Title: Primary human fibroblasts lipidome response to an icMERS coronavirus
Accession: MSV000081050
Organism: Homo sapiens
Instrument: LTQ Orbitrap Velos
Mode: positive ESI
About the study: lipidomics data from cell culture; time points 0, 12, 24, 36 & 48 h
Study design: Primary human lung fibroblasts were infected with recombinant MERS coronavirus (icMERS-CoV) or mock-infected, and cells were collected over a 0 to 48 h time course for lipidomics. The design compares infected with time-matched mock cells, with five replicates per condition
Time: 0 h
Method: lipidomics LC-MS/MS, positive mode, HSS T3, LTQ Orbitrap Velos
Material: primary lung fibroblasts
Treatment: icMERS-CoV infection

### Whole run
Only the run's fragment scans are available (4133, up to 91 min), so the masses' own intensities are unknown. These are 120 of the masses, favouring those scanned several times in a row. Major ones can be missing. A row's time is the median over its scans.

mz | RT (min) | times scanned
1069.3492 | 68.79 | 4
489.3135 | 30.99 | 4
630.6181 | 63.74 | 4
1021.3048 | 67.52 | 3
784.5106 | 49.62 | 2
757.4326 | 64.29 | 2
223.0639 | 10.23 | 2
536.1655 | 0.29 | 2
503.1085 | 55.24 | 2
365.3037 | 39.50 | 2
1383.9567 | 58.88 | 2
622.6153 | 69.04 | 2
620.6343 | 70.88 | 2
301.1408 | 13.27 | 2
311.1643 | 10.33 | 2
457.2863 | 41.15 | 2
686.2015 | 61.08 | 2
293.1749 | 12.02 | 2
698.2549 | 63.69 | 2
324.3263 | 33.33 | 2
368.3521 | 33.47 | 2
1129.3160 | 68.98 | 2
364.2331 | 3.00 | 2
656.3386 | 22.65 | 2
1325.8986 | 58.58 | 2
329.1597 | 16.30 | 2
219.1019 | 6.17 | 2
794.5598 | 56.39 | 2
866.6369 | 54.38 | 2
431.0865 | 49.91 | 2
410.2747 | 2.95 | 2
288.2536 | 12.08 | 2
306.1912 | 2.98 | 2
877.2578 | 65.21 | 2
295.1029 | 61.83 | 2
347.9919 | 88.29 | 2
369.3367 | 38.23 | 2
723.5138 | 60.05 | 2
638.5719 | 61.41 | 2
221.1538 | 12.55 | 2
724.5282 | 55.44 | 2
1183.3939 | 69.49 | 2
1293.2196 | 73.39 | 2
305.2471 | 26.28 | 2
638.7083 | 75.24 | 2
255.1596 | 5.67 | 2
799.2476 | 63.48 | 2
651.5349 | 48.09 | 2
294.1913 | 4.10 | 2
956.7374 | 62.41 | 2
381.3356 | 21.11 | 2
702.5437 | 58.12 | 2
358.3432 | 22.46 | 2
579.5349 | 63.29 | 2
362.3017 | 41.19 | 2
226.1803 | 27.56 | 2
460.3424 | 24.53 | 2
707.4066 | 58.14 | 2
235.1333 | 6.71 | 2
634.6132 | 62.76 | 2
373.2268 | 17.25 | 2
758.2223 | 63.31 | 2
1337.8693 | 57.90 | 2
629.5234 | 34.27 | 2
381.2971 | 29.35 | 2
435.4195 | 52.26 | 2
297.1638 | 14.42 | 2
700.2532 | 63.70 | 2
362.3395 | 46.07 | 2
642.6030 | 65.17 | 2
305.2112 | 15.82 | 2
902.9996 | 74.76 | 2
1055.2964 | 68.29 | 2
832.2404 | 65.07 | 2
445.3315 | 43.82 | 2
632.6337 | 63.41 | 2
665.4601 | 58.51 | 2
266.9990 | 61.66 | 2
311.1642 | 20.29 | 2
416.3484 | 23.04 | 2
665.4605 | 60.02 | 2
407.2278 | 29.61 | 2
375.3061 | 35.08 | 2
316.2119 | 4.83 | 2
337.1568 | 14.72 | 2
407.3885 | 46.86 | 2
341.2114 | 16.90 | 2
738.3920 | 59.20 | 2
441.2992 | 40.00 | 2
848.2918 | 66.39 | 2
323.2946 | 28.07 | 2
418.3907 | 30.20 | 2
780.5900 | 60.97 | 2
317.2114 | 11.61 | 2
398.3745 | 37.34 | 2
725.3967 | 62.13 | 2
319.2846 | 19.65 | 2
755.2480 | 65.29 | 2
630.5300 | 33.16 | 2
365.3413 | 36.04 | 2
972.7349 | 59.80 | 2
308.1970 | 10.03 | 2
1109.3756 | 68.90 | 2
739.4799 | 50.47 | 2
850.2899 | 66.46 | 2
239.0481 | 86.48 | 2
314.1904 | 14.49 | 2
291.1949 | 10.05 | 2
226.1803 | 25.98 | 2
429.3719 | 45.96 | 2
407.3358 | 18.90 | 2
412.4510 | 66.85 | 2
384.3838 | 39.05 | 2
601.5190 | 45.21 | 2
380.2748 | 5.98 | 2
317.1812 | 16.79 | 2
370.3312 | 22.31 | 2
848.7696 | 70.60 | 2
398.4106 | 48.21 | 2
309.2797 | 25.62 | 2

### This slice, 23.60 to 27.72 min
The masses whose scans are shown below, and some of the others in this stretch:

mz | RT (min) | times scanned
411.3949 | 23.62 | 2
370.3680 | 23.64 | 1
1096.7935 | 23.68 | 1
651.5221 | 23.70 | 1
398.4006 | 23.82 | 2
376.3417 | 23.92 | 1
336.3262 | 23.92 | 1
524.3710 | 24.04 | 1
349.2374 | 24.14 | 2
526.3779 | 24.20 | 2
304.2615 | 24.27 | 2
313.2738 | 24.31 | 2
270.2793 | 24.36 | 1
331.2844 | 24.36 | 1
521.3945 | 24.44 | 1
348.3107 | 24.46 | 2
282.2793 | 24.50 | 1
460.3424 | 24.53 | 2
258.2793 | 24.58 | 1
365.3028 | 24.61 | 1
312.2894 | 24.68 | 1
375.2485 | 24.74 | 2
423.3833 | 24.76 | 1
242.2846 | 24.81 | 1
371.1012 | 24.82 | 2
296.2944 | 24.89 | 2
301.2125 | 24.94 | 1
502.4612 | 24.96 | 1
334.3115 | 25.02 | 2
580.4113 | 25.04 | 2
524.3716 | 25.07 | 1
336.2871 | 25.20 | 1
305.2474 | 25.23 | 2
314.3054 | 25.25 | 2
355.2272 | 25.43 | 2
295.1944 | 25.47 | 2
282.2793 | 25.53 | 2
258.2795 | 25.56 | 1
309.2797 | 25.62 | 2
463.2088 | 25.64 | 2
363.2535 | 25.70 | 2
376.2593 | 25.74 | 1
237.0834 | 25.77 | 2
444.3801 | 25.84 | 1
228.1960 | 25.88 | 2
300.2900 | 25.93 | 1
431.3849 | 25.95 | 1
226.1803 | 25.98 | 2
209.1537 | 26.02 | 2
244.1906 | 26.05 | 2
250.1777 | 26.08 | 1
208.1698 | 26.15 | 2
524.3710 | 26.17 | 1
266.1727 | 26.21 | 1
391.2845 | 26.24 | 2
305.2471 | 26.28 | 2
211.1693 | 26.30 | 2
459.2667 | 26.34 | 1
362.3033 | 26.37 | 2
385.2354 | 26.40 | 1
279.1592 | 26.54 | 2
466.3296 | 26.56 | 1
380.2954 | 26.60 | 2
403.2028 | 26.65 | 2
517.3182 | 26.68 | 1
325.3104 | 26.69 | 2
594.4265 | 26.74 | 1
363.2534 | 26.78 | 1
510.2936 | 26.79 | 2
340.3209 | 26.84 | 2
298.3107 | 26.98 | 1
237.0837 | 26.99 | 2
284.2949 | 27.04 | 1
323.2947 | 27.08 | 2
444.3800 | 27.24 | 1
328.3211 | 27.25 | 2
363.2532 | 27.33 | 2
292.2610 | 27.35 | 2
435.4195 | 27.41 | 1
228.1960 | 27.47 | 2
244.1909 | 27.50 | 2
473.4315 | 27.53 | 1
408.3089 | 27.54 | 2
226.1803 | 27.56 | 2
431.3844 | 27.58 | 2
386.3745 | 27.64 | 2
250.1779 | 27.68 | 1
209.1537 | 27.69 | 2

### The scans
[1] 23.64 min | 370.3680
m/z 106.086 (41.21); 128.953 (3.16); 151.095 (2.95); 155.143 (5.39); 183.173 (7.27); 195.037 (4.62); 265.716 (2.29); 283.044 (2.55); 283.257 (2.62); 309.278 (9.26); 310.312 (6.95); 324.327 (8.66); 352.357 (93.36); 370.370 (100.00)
Composition C23H48NO2+; not identified further. Confidence 1.00.
Annotated peaks:
- m/z 370.370 precursor
- m/z 352.357 C23H46NO+
- m/z 324.327 C21H42NO+
- m/z 310.312 C20H40NO+
- m/z 155.143 C10H19O+
- m/z 106.086 C4H12NO2+

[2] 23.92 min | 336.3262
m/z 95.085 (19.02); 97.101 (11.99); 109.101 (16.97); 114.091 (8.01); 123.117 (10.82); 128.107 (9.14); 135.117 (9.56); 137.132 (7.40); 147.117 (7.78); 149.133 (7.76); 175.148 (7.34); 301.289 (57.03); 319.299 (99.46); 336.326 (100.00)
Composition C22H42NO+; not identified further. Confidence 0.98.
Annotated peaks:
- m/z 336.326 precursor
- m/z 319.299 C22H39O+
- m/z 301.289 C22H37+
- m/z 175.148 C13H19+
- m/z 149.133 C11H17+
- m/z 147.117 C11H15+
- m/z 137.132 C10H17+
- m/z 135.117 C10H15+
- m/z 128.107 C7H14NO+
- m/z 123.117 C9H15+
- m/z 114.091 C6H12NO+
- m/z 109.101 C8H13+
- m/z 97.101 C7H13+
- m/z 95.085 C7H11+

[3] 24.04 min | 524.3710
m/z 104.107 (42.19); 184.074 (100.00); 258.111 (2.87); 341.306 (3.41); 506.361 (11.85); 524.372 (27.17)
lysophosphatidylcholine; LPC 18:0; C26H54NO7P; [M+H]+.
Annotated peaks:
- m/z 524.372 precursor
- m/z 506.361 C26H53NO6P+
- m/z 184.074 C5H15NO4P+
- m/z 104.107 C5H14NO+

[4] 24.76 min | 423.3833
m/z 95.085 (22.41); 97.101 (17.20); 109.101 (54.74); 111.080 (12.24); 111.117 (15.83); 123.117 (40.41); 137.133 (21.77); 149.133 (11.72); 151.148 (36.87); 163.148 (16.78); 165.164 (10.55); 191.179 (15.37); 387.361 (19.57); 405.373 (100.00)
Composition C27H51O3+; not identified further. Confidence 0.93.
Annotated peaks:
- m/z 405.373 C27H49O2+
- m/z 387.361 C27H47O+
- m/z 191.179 C14H23+
- m/z 165.164 C12H21+
- m/z 163.148 C12H19+
- m/z 151.148 C11H19+
- m/z 149.133 C11H17+
- m/z 137.133 C10H17+
- m/z 123.117 C9H15+
- m/z 111.117 C8H15+
- m/z 111.080 C7H11O+
- m/z 109.101 C8H13+
- m/z 97.101 C7H13+
- m/z 95.085 C7H11+

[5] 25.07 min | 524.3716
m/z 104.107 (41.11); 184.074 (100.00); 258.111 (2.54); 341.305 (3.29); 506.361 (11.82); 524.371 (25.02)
Level 3: LPC 18:0 | C26H54NO7P | [M+H]+.
Annotated peaks:
- m/z 524.371 precursor
- m/z 506.361 C26H53NO6P+
- m/z 184.074 C5H15NO4P+
- m/z 104.107 C5H14NO+

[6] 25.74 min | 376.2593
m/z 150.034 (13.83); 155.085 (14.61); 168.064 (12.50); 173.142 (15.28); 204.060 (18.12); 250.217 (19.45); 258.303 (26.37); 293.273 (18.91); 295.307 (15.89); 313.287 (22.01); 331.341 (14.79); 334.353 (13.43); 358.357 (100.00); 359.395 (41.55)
By mass alone: 155.085 C12H11+.

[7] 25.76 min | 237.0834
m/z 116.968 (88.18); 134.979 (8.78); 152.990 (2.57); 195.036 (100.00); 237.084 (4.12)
Reads as inorganic or metal-containing ion. Confidence 0.93.

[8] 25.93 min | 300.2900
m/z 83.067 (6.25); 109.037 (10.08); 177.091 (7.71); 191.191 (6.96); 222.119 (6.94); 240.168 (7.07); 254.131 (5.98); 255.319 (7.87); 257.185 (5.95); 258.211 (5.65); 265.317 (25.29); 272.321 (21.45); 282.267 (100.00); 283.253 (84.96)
Best ion formula, uncertain: C18H38NO2+. Some main peaks are unassigned, so the spectrum may be mixed.

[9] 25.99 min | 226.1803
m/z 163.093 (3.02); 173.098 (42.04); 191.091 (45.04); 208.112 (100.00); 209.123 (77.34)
Composition C13H24NO2+; not identified further. A better scan would help confirm this. Some main peaks are unassigned, so the spectrum may be mixed.

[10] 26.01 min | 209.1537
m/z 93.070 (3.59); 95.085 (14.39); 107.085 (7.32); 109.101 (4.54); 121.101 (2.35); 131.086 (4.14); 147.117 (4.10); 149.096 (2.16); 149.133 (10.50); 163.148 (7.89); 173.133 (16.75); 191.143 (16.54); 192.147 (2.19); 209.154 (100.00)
Composition C13H21O2+; not identified further. Confidence 1.00.
Annotated peaks:
- m/z 209.154 precursor
- m/z 191.143 C13H19O+
- m/z 173.133 C13H17+
- m/z 163.148 C12H19+
- m/z 149.133 C11H17+
- m/z 149.096 C10H13O+
- m/z 147.117 C11H15+
- m/z 131.086 C10H11+
- m/z 121.101 C9H13+
- m/z 109.101 C8H13+
- m/z 107.085 C8H11+
- m/z 95.085 C7H11+
- m/z 93.070 C7H9+

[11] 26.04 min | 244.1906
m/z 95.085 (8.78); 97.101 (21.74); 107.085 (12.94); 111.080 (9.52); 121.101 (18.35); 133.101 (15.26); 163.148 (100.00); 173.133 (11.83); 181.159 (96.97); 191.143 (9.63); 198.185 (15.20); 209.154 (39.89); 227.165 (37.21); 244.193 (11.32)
Composition C13H26NO3+; not identified further. Confidence 1.00.
Annotated peaks:
- m/z 244.193 precursor
- m/z 227.165 C13H23O3+
- m/z 209.154 C13H21O2+
- m/z 198.185 C12H24NO+
- m/z 191.143 C13H19O+
- m/z 181.159 C12H21O+
- m/z 173.133 C13H17+
- m/z 163.148 C12H19+
- m/z 133.101 C10H13+
- m/z 121.101 C9H13+
- m/z 111.080 C7H11O+
- m/z 107.085 C8H11+
- m/z 97.101 C7H13+
- m/z 95.085 C7H11+

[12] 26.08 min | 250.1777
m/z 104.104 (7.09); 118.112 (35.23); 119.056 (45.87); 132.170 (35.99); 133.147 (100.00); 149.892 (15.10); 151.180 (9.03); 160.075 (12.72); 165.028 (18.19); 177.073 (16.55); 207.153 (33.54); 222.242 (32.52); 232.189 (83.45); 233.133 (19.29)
Composition C13H25NNaO2+; not identified further. This ion alone may not settle the call. Some main peaks are unassigned, so the spectrum may be mixed.

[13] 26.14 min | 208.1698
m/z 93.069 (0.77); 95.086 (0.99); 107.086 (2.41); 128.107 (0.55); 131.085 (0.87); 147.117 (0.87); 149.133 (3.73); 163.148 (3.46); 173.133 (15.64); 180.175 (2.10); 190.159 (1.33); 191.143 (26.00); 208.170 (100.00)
Composition C13H22NO+; not identified further. Confidence 0.99.
Annotated peaks:
- m/z 208.170 precursor
- m/z 191.143 C13H19O+
- m/z 190.159 C13H20N+
- m/z 180.175 C12H22N+
- m/z 173.133 C13H17+
- m/z 163.148 C12H19+
- m/z 149.133 C11H17+
- m/z 107.086 C8H11+

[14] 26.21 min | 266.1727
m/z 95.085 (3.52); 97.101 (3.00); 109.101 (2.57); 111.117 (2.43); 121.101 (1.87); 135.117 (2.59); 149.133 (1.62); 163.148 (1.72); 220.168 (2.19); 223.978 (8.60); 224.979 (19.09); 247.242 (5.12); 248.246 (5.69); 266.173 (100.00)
Best ion formula, uncertain: C13H25NNaO3+. This ion alone may not settle the call.

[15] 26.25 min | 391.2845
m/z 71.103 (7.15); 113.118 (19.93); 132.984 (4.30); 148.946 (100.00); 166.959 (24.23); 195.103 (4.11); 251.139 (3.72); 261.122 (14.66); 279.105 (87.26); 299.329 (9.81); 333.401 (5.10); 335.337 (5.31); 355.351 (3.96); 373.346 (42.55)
Best ion formula, uncertain: C24H39O4+. A better scan would help confirm this. Some main peaks are unassigned, so the spectrum may be mixed.

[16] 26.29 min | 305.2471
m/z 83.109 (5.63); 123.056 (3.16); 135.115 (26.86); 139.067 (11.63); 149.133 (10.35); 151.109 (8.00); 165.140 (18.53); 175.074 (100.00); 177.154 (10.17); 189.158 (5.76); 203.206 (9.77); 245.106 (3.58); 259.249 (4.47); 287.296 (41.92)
Composition C20H33O2+; not identified further. A better scan would help confirm this. Some main peaks are unassigned, so the spectrum may be mixed.

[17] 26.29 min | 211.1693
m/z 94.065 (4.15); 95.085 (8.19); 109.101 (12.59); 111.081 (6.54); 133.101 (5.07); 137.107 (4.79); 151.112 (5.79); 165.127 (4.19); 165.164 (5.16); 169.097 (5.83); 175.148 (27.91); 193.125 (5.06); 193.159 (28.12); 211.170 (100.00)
C13H23O2+; most likely C13H22O2 as [M+H]+. No structure assigned. Confidence 0.88.
Annotated peaks:
- m/z 211.170 precursor
- m/z 193.159 C13H21O+
- m/z 175.148 C13H19+
- m/z 165.164 C12H21+
- m/z 165.127 C11H17O+
- m/z 151.112 C10H15O+
- m/z 133.101 C10H13+
- m/z 111.081 C7H11O+
- m/z 109.101 C8H13+
- m/z 95.085 C7H11+

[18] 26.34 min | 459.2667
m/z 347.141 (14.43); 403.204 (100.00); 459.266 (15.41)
Best ion formula, uncertain: C27H40O4P+. Confidence 0.54.
Annotated peaks:
- m/z 459.266 precursor
- m/z 403.204 C23H32O4P+
- m/z 347.141 C19H24O4P+

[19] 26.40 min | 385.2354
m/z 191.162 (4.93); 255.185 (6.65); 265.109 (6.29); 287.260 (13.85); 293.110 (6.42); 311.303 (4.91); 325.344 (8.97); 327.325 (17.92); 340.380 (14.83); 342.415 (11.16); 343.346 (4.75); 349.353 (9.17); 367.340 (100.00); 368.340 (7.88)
Best ion formula, uncertain: C22H34NaO4+. A better scan would help confirm this. Some main peaks are unassigned, so the spectrum may be mixed.

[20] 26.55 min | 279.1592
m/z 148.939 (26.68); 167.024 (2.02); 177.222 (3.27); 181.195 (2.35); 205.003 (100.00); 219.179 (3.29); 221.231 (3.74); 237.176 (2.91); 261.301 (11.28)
Composition C16H23O4+; not identified further. A better scan would help confirm this. Some main peaks are unassigned, so the spectrum may be mixed.

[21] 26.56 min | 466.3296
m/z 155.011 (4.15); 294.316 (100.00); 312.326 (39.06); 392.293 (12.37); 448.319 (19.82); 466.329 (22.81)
C23H49NO6P+; most likely C23H48NO6P as [M+H]+. No structure assigned. Confidence 0.98. Likely class: Glycerophospholipids.
Annotated peaks:
- m/z 466.329 precursor
- m/z 448.319 C23H47NO5P+
- m/z 392.293 C20H43NO4P+
- m/z 312.326 C20H42NO+
- m/z 294.316 C20H40N+
- m/z 155.011 C3H8O5P+

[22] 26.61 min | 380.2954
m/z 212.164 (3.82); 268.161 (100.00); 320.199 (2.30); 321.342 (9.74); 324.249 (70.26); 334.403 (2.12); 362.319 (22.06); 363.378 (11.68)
Composition C26H38NO+; not identified further. A better scan would help confirm this. Some main peaks are unassigned, so the spectrum may be mixed.

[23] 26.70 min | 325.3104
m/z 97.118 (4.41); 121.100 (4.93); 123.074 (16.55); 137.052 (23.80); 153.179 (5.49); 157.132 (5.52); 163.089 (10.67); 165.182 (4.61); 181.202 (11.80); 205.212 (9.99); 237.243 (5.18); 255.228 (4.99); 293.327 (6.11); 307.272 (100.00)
Composition C21H41O2+; not identified further. A better scan would help confirm this. Some main peaks are unassigned, so the spectrum may be mixed.

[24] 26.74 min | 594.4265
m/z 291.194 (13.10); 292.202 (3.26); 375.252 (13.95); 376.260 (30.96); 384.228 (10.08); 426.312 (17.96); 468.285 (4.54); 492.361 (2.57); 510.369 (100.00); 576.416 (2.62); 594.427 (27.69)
Candidate ion formulas, none certain: C36H56N3O4+, score 0.37.

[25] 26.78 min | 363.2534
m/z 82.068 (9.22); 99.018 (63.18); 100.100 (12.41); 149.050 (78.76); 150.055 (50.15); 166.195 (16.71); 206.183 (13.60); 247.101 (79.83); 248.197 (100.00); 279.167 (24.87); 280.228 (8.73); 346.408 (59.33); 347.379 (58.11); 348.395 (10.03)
Best ion formula, uncertain: C22H35O4+. A better scan would help confirm this. Some main peaks are unassigned, so the spectrum may be mixed.

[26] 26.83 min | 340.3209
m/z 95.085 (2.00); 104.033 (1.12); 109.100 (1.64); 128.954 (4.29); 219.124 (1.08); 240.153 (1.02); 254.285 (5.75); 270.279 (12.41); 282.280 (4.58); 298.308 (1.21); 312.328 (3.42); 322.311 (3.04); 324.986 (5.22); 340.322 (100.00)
Composition C21H42NO2+; not identified further. Confidence 0.99.
Annotated peaks:
- m/z 340.322 precursor
- m/z 322.311 C21H40NO+
- m/z 282.280 C18H36NO+
- m/z 270.279 C17H36NO+
- m/z 254.285 C17H36N+
- m/z 109.100 C8H13+
- m/z 95.085 C7H11+

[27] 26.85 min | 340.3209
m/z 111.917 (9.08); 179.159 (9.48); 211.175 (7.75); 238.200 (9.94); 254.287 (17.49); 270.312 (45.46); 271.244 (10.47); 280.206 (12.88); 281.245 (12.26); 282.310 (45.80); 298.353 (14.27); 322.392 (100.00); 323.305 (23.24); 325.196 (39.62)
Best ion formula, uncertain: C21H42NO2+. Some main peaks are unassigned, so the spectrum may be mixed.

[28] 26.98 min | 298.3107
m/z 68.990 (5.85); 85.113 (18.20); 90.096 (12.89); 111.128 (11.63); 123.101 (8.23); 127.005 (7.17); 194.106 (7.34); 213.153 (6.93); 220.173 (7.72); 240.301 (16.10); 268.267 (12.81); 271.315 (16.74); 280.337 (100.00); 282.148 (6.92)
Composition C19H40NO+; not identified further. Some main peaks are unassigned, so the spectrum may be mixed.

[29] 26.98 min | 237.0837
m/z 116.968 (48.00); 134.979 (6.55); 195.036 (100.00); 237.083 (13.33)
Reads as inorganic or metal-containing ion. Confidence 0.93.

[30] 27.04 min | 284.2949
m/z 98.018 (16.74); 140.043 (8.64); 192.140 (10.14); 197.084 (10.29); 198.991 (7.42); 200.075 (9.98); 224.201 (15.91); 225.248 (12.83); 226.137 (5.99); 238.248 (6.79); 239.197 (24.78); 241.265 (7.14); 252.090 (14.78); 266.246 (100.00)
Best ion formula, uncertain: C18H38NO+. Some main peaks are unassigned, so the spectrum may be mixed.

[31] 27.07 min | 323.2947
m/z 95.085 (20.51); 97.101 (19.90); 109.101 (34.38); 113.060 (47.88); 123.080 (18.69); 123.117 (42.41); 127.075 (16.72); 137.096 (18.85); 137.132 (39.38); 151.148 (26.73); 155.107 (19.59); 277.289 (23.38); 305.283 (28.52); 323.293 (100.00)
C21H39O2+; most likely C21H38O2 as [M+H]+. No structure assigned. Confidence 0.81.
Annotated peaks:
- m/z 323.293 precursor
- m/z 305.283 C21H37O+
- m/z 277.289 C20H37+
- m/z 155.107 C9H15O2+
- m/z 151.148 C11H19+
- m/z 137.132 C10H17+
- m/z 137.096 C9H13O+
- m/z 127.075 C7H11O2+
- m/z 123.117 C9H15+
- m/z 123.080 C8H11O+
- m/z 113.060 C6H9O2+
- m/z 109.101 C8H13+
- m/z 97.101 C7H13+
- m/z 95.085 C7H11+
Chance of each structure for C21H38O2 [M+H]+:
- 3-Hexadecyl-5-methylfuran-2(5H)-one, CCCCCCCCCCCCCCCCC1=CC(C)OC1=O, p=16%
- not listed, p=84%

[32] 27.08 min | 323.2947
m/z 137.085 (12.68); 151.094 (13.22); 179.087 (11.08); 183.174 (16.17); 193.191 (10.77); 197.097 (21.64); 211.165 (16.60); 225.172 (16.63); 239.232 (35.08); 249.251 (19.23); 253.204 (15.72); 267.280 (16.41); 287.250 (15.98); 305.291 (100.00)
Composition C21H39O2+; not identified further. A better scan would help confirm this. Some main peaks are unassigned, so the spectrum may be mixed.

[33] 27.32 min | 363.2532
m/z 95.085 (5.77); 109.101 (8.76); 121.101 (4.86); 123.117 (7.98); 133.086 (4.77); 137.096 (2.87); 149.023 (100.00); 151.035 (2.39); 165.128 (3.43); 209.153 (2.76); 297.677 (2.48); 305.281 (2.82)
Composition C22H35O4+; not identified further. Confidence 0.99. Likely class: Benzene and substituted derivatives.
Annotated peaks:
- m/z 149.023 C8H5O3+
- m/z 123.117 C9H15+
- m/z 121.101 C9H13+
- m/z 109.101 C8H13+
- m/z 95.085 C7H11+

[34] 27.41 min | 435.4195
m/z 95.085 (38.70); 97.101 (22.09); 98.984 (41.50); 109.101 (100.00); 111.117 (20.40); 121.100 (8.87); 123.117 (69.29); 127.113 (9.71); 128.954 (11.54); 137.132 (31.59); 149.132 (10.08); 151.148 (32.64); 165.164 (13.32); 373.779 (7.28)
By mass alone: 165.164 C12H21+, 151.148 C11H19+, 149.132 C11H17+, 137.132 C10H17+, 123.117 C9H15+, 111.117 C8H15+, 109.101 C8H13+, 97.101 C7H13+, 95.085 C7H11+.

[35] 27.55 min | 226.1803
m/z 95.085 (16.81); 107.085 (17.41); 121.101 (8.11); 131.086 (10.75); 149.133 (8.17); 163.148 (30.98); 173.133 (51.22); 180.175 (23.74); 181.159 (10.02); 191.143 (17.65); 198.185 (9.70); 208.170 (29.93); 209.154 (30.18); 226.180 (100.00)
Composition C13H24NO2+; not identified further. Confidence 1.00.
Annotated peaks:
- m/z 226.180 precursor
- m/z 209.154 C13H21O2+
- m/z 208.170 C13H22NO+
- m/z 198.185 C12H24NO+
- m/z 191.143 C13H19O+
- m/z 181.159 C12H21O+
- m/z 180.175 C12H22N+
- m/z 173.133 C13H17+
- m/z 163.148 C12H19+
- m/z 149.133 C11H17+
- m/z 131.086 C10H11+
- m/z 121.101 C9H13+
- m/z 107.085 C8H11+
- m/z 95.085 C7H11+

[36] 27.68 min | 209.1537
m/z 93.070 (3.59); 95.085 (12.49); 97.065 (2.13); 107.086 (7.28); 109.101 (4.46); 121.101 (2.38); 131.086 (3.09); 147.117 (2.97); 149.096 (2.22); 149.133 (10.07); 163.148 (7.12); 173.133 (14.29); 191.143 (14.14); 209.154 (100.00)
Composition C13H21O2+; not identified further. Confidence 1.00.
Annotated peaks:
- m/z 209.154 precursor
- m/z 191.143 C13H19O+
- m/z 173.133 C13H17+
- m/z 163.148 C12H19+
- m/z 149.133 C11H17+
- m/z 149.096 C10H13O+
- m/z 147.117 C11H15+
- m/z 131.086 C10H11+
- m/z 121.101 C9H13+
- m/z 109.101 C8H13+
- m/z 107.086 C8H11+
- m/z 97.065 C6H9O+
- m/z 95.085 C7H11+
- m/z 93.070 C7H9+

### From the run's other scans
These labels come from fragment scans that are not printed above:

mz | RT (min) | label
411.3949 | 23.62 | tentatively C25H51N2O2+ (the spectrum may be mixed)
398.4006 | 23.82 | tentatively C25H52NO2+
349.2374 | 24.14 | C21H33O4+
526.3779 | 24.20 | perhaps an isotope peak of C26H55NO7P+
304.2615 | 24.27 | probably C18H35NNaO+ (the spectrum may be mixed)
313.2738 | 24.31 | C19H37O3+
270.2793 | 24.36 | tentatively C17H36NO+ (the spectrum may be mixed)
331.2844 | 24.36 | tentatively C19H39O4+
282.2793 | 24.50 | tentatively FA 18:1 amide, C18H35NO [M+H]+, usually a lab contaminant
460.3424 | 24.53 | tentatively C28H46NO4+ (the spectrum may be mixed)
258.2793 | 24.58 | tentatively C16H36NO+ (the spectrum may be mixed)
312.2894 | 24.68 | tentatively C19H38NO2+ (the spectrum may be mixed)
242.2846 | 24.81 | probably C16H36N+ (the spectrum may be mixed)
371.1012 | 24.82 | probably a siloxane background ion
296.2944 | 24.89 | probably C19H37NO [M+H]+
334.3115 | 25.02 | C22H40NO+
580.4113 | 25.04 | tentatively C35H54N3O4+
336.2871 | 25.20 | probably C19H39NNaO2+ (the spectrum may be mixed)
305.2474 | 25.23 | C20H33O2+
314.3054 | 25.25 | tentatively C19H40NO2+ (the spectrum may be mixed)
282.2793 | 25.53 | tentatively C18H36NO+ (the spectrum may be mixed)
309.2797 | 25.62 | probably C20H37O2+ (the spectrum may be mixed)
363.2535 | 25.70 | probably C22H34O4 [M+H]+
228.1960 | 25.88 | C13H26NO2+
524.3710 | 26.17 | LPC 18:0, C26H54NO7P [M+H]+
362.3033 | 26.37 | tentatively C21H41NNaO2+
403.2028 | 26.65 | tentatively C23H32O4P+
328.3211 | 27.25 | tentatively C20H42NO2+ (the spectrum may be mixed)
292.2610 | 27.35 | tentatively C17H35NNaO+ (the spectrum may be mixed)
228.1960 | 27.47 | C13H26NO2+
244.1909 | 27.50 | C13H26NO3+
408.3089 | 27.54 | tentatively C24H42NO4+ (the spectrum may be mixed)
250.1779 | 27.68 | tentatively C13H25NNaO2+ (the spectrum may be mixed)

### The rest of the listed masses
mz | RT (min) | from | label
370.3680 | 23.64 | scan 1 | C23H48NO2+
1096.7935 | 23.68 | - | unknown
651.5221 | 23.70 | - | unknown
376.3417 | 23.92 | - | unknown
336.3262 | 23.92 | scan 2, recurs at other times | C22H42NO+ (perhaps background, or a peak's tail)
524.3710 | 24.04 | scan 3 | LPC 18:0, C26H54NO7P [M+H]+
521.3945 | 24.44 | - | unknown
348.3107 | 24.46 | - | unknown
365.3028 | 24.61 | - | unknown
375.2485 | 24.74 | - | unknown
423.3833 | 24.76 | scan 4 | C27H51O3+
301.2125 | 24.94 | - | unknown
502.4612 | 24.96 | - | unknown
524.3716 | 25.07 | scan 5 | LPC 18:0, C26H54NO7P [M+H]+
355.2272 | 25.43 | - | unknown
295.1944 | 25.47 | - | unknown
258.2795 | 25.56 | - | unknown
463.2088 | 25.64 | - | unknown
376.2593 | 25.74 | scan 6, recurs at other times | unknown (perhaps background, or a peak's tail)
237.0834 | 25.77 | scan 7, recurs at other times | probably an inorganic or metal-containing ion (perhaps background, or a peak's tail)
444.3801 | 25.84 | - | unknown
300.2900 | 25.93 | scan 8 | tentatively C18H38NO2+ (the spectrum may be mixed)
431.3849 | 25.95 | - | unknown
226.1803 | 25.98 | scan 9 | probably C13H24NO2+ (the spectrum may be mixed)
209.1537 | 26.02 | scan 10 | C13H21O2+
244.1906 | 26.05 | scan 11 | C13H26NO3+
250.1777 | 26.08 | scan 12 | probably C13H25NNaO2+ (the spectrum may be mixed)
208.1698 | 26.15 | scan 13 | C13H22NO+
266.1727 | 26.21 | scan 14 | tentatively C13H25NNaO3+
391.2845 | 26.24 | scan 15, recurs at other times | tentatively C24H39O4+ (the spectrum may be mixed) (perhaps background, or a peak's tail)
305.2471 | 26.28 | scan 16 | probably C20H33O2+ (the spectrum may be mixed)
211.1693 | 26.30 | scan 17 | probably C13H22O2 [M+H]+
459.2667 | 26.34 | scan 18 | tentatively C27H40O4P+
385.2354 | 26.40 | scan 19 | tentatively C22H34NaO4+ (the spectrum may be mixed)
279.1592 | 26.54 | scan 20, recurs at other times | probably C16H23O4+ (the spectrum may be mixed) (perhaps background, or a peak's tail)
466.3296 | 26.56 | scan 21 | probably C23H48NO6P [M+H]+
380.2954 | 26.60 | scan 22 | probably C26H38NO+ (the spectrum may be mixed)
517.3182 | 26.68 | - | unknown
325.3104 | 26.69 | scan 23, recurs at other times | probably C21H41O2+ (the spectrum may be mixed) (perhaps background, or a peak's tail)
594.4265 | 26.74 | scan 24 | unknown
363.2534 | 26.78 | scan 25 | tentatively C22H35O4+ (the spectrum may be mixed)
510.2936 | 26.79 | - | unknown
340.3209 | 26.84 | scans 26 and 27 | C21H42NO2+
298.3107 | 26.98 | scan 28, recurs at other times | probably C19H40NO+ (the spectrum may be mixed) (perhaps background, or a peak's tail)
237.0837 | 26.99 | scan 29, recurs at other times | probably an inorganic or metal-containing ion (perhaps background, or a peak's tail)
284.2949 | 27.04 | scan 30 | tentatively C18H38NO+ (the spectrum may be mixed)
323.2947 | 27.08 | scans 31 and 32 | probably C21H38O2 [M+H]+
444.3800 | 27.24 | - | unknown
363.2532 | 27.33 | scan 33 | C22H35O4+
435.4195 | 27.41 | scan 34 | unknown
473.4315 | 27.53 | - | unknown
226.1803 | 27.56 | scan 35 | C13H24NO2+
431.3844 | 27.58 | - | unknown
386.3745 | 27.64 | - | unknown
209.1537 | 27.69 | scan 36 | C13H21O2+